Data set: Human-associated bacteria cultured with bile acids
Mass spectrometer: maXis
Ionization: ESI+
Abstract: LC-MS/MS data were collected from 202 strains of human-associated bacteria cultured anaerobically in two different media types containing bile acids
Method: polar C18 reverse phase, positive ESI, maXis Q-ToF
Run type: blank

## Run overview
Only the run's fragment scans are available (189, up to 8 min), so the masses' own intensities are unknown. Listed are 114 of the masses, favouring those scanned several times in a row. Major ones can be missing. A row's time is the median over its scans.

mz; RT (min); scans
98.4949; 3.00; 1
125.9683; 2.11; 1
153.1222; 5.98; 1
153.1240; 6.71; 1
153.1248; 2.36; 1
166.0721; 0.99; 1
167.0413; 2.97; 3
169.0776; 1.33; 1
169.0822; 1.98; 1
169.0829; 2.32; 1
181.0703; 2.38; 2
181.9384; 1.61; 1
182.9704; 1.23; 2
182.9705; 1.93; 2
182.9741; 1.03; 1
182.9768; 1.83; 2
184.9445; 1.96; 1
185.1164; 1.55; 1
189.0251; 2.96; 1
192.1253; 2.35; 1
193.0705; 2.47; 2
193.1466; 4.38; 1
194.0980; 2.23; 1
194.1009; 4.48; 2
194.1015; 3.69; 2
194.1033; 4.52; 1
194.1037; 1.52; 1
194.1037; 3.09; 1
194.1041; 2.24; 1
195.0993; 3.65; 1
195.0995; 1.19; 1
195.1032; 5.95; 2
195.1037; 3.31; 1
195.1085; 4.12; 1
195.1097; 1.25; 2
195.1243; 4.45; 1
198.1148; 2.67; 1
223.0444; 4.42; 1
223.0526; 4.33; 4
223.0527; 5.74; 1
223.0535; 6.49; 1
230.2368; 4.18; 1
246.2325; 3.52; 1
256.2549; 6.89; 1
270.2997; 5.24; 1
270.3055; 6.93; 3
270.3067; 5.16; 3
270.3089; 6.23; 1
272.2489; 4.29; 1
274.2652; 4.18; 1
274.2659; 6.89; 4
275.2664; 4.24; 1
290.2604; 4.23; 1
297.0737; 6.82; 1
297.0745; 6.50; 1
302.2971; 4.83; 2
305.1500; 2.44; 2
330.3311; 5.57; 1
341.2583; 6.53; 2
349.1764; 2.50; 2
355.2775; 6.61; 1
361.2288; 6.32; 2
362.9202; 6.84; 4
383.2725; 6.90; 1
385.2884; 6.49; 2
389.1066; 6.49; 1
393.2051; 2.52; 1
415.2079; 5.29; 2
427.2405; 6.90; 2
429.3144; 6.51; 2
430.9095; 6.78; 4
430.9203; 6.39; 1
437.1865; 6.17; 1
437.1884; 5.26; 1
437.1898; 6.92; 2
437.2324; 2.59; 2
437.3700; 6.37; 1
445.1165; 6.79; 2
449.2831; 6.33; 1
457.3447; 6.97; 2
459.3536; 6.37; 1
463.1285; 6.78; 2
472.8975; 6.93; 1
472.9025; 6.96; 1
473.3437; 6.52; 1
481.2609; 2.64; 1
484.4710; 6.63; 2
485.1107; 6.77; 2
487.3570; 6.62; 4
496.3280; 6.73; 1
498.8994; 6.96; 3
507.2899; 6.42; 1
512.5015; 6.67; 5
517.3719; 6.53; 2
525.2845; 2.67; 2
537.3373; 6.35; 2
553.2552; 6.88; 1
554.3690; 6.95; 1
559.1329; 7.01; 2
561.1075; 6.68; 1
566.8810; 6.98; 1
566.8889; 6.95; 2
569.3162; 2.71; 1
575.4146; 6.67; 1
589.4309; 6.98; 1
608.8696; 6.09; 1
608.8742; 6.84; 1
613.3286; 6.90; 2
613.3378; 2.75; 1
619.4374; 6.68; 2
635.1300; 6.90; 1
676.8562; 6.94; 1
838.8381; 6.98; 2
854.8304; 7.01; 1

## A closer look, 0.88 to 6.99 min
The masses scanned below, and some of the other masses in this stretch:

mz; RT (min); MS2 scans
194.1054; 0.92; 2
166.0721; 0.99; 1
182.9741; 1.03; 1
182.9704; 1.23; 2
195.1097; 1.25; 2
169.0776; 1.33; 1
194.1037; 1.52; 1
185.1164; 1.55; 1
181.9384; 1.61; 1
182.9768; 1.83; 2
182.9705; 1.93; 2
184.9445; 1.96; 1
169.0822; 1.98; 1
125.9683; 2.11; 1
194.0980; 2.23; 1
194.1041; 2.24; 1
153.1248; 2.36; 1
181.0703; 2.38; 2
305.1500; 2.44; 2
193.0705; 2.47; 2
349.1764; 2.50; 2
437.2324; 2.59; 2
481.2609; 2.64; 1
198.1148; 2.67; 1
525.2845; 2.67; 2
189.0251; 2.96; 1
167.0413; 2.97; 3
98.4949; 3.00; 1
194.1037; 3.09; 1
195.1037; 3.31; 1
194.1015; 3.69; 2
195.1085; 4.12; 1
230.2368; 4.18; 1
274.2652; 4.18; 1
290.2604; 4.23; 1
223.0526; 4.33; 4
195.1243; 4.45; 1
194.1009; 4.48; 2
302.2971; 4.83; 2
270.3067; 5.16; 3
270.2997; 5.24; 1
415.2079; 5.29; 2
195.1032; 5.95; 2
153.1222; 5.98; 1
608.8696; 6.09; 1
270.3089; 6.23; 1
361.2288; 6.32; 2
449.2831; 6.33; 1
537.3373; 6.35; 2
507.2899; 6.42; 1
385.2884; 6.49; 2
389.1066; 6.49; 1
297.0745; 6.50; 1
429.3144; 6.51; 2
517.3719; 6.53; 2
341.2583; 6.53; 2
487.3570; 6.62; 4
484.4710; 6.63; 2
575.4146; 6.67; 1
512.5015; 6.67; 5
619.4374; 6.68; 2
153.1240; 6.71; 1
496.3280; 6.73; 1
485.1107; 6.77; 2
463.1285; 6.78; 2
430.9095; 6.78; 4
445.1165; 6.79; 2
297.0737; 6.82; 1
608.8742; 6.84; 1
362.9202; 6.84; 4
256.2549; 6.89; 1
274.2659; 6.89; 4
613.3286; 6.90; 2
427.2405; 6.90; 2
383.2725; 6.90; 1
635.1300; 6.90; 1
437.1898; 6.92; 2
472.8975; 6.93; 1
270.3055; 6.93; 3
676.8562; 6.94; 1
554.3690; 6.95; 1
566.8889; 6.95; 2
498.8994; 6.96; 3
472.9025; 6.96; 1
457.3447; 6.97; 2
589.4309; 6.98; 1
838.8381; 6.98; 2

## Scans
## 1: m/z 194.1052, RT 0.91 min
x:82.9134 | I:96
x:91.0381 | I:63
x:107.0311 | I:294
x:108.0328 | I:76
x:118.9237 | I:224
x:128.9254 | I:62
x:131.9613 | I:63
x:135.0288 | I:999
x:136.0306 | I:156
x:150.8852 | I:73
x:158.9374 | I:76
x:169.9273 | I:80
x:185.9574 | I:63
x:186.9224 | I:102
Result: Not annotated.

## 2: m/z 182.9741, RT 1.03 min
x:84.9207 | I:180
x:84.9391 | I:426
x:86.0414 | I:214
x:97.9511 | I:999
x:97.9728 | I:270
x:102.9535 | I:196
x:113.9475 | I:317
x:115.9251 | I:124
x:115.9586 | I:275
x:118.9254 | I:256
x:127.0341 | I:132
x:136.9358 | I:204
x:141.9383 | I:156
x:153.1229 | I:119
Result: Reads as inorganic or metal-containing ion. Confidence 0.65.

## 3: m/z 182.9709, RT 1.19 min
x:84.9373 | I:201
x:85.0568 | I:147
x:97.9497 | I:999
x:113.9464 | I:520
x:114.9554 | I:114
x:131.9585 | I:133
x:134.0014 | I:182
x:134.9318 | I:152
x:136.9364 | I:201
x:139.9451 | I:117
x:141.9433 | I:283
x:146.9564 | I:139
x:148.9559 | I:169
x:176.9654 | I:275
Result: Reads as inorganic or metal-containing ion. Confidence 0.65.

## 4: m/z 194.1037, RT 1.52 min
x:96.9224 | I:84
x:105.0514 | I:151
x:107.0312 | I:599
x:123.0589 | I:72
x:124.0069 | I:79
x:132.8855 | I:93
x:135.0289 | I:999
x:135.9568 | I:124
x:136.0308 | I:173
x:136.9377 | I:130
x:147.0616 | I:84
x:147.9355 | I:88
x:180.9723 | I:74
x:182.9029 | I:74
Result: Likely formula C8H11N5O ([M+H]+, ion C8H12N5O+). Much of the strong signal is not assigned to this ion.

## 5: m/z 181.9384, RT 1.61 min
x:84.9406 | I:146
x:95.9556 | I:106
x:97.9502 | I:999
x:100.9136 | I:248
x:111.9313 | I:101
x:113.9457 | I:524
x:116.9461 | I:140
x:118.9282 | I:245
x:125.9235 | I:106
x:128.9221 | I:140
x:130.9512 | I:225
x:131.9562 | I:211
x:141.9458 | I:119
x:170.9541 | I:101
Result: Reads as inorganic or metal-containing ion. Confidence 0.65.

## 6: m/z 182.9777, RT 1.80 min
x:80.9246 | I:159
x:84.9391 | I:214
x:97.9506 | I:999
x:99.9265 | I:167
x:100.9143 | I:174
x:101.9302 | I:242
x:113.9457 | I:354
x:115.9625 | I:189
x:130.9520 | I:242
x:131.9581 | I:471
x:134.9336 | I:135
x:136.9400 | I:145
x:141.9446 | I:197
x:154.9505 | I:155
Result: Reads as inorganic or metal-containing ion. Confidence 0.65.

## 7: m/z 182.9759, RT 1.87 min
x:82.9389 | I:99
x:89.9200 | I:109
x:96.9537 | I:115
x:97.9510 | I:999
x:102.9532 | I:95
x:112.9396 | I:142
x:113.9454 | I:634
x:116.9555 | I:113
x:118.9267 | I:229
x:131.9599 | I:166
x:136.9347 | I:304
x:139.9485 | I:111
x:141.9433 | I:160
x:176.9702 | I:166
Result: Reads as inorganic or metal-containing ion. Confidence 0.65.

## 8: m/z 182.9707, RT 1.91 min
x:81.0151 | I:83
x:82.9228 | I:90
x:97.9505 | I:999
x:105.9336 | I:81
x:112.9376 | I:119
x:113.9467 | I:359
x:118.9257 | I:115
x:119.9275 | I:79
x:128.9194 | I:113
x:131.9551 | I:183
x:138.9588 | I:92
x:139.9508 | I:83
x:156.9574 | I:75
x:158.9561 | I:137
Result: Reads as inorganic or metal-containing ion. Confidence 0.65.

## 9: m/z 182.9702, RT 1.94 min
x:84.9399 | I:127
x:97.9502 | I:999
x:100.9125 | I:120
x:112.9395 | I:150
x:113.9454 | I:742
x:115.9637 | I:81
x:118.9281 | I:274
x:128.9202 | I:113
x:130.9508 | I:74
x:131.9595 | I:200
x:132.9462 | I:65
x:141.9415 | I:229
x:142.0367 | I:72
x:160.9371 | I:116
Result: Reads as inorganic or metal-containing ion. Confidence 0.65.

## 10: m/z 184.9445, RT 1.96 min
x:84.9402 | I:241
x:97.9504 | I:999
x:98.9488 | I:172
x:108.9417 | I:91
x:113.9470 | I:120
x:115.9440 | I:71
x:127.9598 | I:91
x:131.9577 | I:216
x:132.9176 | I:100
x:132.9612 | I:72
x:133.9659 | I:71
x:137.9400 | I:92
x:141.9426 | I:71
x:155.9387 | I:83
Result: Reads as inorganic or metal-containing ion. Confidence 0.65.

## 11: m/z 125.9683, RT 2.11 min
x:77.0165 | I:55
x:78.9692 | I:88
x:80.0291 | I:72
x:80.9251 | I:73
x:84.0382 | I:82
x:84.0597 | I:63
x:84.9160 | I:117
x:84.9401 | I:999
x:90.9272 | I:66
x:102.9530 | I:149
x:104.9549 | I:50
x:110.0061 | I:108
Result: Reads as inorganic or metal-containing ion. Confidence 0.65.

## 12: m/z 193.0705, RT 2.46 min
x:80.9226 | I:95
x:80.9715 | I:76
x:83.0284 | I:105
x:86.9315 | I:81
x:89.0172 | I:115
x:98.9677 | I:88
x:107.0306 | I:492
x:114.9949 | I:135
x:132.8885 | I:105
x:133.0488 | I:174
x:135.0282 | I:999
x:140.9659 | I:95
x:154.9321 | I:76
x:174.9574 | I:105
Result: Tentative composition C7H13O6+. Confidence 0.81.
Peak assignments:
- m/z 133.0488 C5H9O4+ loss of C2H4O2
- m/z 135.0282 C4H7O5+ loss of C3H6O

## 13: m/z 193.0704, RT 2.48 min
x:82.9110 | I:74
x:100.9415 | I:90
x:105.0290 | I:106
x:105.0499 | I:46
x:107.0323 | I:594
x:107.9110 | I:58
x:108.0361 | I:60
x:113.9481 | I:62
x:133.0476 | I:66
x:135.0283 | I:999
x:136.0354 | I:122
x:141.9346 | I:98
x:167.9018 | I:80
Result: Tentative composition C7H13O6+. A better scan would help confirm this. Confidence 0.82.
Peak assignments:
- m/z 135.0283 C4H7O5+ loss of C3H6O

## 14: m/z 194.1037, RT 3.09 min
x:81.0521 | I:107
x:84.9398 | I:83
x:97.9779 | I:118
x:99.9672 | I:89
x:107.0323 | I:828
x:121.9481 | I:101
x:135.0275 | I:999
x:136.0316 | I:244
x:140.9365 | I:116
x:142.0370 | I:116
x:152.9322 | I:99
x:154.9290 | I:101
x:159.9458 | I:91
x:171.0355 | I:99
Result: Tentative composition C8H12N5O+. Much of the strong signal is not assigned to this ion.

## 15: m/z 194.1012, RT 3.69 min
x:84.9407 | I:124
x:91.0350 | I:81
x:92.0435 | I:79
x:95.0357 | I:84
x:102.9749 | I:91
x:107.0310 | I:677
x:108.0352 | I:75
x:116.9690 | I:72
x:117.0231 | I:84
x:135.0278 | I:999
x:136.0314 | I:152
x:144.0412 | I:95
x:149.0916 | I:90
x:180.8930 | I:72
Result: Mass differences fit C3H9N to 135.0278.

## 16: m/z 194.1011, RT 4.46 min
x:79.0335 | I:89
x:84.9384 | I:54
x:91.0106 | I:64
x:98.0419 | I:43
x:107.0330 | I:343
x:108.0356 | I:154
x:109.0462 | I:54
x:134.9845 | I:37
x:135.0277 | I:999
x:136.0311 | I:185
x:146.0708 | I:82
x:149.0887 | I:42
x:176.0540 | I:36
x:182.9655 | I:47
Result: Mass differences fit C3H9N to 135.0277.

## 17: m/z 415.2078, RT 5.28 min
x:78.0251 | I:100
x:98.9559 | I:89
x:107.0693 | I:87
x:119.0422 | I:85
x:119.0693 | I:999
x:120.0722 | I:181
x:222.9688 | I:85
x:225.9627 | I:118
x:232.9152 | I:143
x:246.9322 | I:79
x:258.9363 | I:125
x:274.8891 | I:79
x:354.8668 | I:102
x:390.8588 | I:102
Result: Tentative composition C22H32NaO6+. A better scan would help confirm this. Confidence 0.70.
Peak assignments:
- m/z 107.0693 C4H11O3+
- m/z 119.0693 C5H11O3+

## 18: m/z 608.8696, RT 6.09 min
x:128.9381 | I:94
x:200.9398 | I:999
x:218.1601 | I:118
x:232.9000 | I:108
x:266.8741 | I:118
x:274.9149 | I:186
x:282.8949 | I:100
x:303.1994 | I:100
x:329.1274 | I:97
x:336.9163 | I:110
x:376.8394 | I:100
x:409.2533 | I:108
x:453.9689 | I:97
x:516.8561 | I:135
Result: Reads as inorganic or metal-containing ion. Confidence 0.65.

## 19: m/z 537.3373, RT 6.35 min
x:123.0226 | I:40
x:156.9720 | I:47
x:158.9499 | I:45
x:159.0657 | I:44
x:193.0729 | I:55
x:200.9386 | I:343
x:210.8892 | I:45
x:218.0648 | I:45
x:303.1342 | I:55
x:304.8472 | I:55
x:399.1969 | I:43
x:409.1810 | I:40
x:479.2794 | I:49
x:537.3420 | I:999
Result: Tentative composition C28H50NaO8+. A better scan would help confirm this.

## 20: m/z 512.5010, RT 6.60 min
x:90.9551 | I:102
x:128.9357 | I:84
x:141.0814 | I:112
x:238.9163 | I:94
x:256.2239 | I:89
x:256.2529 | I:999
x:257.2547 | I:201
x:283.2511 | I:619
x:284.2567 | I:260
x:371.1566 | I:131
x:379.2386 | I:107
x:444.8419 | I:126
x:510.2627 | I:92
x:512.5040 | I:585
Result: Tentative composition C32H66NO3+. A better scan would help confirm this. Much of the strong signal is not assigned to this ion.

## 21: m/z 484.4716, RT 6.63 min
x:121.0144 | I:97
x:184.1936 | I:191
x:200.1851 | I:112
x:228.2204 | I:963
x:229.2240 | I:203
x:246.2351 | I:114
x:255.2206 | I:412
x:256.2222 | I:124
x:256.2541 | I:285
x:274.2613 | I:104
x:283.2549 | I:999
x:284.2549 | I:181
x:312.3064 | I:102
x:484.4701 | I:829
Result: Tentative composition C30H62NO3+. A better scan would help confirm this. Much of the strong signal is not assigned to this ion.

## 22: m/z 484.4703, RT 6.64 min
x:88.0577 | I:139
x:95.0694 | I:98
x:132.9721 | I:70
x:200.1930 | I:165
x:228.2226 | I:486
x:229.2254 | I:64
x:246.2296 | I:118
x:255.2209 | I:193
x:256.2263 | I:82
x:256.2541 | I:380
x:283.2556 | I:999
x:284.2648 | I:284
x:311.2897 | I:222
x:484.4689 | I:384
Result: Tentative composition C30H62NO3+. A better scan would help confirm this. Much of the strong signal is not assigned to this ion.

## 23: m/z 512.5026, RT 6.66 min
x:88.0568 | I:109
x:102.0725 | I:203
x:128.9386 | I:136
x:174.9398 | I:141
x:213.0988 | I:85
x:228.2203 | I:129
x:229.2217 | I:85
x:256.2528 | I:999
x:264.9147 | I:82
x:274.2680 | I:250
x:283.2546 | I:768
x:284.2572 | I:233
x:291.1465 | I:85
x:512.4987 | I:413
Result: Tentative composition C32H66NO3+. A better scan would help confirm this. Much of the strong signal is not assigned to this ion.

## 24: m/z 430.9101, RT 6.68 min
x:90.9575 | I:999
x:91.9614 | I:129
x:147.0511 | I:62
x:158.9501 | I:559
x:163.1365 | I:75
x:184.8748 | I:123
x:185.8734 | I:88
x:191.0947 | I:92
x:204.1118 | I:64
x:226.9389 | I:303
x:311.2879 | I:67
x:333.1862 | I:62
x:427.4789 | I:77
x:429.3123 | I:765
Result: Reads as salt cluster ion. Confidence 0.80.

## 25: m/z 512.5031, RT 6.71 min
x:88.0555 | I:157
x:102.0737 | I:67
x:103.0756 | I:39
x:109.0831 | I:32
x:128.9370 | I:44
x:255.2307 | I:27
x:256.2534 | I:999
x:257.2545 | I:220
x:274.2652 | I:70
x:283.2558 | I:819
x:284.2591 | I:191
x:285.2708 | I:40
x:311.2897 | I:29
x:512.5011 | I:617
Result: Tentative composition C32H66NO3+. A better scan would help confirm this. Much of the strong signal is not assigned to this ion.

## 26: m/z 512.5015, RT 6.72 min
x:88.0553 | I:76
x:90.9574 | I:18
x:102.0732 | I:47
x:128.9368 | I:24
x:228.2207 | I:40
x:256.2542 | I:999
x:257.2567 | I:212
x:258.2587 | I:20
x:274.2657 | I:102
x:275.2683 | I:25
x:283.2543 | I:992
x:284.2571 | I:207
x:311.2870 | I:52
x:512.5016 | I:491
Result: Composition C32H66NO3+; not identified further. A better scan would help confirm this. Much of the strong signal is not assigned to this ion.

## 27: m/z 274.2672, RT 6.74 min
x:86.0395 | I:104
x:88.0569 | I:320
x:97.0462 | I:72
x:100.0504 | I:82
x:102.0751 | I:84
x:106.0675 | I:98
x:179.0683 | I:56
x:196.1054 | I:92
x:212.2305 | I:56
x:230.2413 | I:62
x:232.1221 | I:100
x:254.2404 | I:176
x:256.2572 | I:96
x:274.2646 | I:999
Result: Mass differences fit H2O to 256.2572.

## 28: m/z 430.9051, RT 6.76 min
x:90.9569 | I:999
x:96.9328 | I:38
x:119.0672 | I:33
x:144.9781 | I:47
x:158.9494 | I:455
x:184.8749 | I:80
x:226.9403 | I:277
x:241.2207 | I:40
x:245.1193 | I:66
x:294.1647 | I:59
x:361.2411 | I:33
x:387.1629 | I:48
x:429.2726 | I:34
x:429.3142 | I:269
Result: Reads as inorganic or metal-containing ion. Confidence 0.80.

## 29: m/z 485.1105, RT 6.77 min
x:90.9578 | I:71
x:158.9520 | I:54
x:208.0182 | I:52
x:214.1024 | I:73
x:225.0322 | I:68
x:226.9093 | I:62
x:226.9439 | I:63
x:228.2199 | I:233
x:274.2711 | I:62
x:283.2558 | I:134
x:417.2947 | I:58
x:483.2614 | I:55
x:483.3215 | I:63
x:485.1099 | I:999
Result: Tentative composition C23H21F3N2NaO3S+. This ion alone may not settle the call.

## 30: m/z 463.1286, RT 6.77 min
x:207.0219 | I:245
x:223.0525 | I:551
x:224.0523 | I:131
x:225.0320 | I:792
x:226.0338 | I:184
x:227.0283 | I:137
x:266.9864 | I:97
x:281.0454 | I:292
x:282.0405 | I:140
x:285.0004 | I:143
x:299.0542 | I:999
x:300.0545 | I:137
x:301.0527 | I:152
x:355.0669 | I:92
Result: Tentative composition C23H22F3N2O3S+. A better scan would help confirm this. Confidence 0.81.
Peak assignments:
- m/z 225.0320 C9H9N2O3S+
- m/z 301.0527 C16H9F2NO3+•

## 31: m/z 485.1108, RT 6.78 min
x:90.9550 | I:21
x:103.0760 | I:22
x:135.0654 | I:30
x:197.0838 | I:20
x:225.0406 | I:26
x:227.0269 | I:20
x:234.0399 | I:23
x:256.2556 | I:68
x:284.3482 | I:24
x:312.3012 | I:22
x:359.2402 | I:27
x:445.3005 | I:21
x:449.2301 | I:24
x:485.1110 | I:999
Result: Tentative composition C23H21F3N2NaO3S+. This ion alone may not settle the call.

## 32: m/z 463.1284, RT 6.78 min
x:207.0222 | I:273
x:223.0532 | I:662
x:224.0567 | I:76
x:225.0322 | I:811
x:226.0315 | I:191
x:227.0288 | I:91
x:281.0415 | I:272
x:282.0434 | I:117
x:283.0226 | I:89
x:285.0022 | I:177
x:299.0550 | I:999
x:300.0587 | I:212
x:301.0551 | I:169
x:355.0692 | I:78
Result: Tentative composition C23H22F3N2O3S+. A better scan would help confirm this. Confidence 0.90.

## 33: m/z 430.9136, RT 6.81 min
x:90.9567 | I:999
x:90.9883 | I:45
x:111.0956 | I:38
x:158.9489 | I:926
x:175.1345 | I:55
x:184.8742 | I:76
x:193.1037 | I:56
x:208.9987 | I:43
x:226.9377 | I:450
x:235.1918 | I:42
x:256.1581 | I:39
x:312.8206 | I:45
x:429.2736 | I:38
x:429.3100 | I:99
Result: Reads as salt cluster ion. Confidence 0.80.

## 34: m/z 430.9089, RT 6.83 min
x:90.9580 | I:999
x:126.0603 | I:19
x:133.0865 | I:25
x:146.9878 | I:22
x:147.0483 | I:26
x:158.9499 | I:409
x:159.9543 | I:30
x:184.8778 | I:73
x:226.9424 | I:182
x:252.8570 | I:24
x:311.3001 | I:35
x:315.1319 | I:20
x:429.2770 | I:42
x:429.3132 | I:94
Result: Reads as inorganic or metal-containing ion. Confidence 0.80.

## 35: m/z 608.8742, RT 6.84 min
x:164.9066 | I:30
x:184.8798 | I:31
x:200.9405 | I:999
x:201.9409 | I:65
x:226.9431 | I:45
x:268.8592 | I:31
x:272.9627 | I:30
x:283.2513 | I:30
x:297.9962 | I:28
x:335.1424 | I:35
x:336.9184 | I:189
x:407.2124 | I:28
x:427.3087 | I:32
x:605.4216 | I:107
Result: Reads as inorganic or metal-containing ion. Confidence 0.80.

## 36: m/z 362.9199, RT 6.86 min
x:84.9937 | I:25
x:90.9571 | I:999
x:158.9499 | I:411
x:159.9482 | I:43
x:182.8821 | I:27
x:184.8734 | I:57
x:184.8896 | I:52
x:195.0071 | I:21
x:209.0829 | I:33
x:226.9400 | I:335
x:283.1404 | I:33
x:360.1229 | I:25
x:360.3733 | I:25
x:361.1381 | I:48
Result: Reads as inorganic or metal-containing ion. A better scan would help confirm this. Confidence 0.57.

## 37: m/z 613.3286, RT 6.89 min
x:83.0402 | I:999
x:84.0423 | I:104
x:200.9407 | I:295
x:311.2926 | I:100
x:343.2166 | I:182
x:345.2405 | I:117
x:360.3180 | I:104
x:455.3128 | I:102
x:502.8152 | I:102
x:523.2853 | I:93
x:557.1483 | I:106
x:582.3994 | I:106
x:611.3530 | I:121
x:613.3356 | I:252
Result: Tentative composition C34H37N12+. A better scan would help confirm this. Much of the strong signal is not assigned to this ion.

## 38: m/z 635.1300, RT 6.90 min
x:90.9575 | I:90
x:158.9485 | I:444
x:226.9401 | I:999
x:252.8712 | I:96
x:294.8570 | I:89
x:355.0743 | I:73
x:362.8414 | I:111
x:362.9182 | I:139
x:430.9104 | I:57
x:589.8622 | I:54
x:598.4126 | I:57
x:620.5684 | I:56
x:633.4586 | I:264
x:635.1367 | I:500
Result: Reads as inorganic or metal-containing ion. A better scan would help confirm this. Confidence 0.77.

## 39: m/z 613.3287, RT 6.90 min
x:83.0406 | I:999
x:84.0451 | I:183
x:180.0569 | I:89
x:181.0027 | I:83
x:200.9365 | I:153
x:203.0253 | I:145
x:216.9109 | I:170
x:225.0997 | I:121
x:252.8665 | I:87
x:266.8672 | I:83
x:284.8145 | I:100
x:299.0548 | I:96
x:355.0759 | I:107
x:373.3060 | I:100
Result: Tentative composition C34H37N12+. A better scan would help confirm this. Much of the strong signal is not assigned to this ion.

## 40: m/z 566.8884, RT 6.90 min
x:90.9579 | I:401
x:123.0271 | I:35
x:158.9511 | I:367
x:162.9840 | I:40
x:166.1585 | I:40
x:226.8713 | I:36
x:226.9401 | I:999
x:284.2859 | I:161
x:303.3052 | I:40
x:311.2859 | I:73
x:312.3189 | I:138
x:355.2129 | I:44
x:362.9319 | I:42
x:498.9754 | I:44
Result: Reads as salt cluster ion. Confidence 0.80.

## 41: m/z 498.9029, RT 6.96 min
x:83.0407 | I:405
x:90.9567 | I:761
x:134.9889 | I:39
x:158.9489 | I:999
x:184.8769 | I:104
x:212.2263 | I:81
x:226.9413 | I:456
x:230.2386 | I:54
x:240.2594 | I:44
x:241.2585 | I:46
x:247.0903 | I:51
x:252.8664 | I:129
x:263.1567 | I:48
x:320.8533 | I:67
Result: Reads as salt cluster ion. Confidence 0.80.

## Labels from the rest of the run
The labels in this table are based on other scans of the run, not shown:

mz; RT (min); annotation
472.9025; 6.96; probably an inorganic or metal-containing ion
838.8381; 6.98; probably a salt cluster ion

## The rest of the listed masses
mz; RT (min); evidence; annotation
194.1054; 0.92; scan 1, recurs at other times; no label (perhaps background, or a peak's tail)
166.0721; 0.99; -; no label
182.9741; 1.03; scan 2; probably an inorganic or metal-containing ion
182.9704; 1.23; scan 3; probably an inorganic or metal-containing ion
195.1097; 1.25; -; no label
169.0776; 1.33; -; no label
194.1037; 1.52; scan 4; probably C8H11N5O [M+H]+ (the spectrum may be mixed)
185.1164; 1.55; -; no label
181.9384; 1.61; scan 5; probably an inorganic or metal-containing ion
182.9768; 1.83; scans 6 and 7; probably an inorganic or metal-containing ion
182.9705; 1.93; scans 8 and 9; probably an inorganic or metal-containing ion
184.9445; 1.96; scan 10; probably an inorganic or metal-containing ion
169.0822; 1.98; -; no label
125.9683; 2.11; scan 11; probably an inorganic or metal-containing ion
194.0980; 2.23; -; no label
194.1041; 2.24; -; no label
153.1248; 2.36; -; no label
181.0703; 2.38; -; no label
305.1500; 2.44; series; probably an ethoxylated polymer, in a series with steps of C2H4O
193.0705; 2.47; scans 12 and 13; tentatively C7H13O6+
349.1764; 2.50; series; probably an ethoxylated polymer, in a series with steps of C2H4O
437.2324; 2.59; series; probably an ethoxylated polymer, in a series with steps of C2H4O
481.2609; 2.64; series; probably an ethoxylated polymer, in a series with steps of C2H4O
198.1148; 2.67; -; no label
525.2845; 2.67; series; probably an ethoxylated polymer, in a series with steps of C2H4O
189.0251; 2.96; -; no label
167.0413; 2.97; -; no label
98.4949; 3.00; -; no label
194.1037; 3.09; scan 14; tentatively C8H12N5O+ (the spectrum may be mixed)
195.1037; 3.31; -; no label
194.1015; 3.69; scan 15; no label
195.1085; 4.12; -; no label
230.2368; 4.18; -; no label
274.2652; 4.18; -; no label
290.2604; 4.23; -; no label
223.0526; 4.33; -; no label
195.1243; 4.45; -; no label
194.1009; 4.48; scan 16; no label
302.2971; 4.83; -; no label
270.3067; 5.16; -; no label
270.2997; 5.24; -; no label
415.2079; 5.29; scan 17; tentatively C22H32NaO6+
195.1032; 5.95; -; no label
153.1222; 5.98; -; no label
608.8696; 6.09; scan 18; probably an inorganic or metal-containing ion
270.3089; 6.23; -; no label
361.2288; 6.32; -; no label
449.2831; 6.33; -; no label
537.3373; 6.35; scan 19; tentatively C28H50NaO8+
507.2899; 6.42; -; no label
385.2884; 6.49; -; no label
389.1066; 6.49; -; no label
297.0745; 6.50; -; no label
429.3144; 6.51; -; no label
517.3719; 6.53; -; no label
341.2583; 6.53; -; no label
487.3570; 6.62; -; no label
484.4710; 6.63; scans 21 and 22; tentatively C30H62NO3+ (the spectrum may be mixed)
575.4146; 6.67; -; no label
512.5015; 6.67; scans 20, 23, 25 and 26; tentatively C32H66NO3+ (the spectrum may be mixed)
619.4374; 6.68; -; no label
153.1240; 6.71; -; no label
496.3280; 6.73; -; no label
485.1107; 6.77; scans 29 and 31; tentatively C23H21F3N2NaO3S+
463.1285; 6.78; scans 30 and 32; tentatively C23H22F3N2O3S+
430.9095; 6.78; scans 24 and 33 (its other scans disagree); probably a salt cluster ion
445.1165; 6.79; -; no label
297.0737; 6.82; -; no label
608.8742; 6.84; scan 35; probably an inorganic or metal-containing ion
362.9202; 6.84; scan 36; probably an inorganic or metal-containing ion
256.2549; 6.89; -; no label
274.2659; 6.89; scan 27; no label
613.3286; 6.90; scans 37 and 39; tentatively C34H37N12+ (the spectrum may be mixed)
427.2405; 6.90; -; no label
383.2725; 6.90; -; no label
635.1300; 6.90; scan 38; probably an inorganic or metal-containing ion
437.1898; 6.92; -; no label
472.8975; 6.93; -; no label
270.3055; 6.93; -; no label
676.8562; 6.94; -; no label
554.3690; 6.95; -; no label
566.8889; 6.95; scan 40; probably a salt cluster ion
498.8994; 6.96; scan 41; probably a salt cluster ion
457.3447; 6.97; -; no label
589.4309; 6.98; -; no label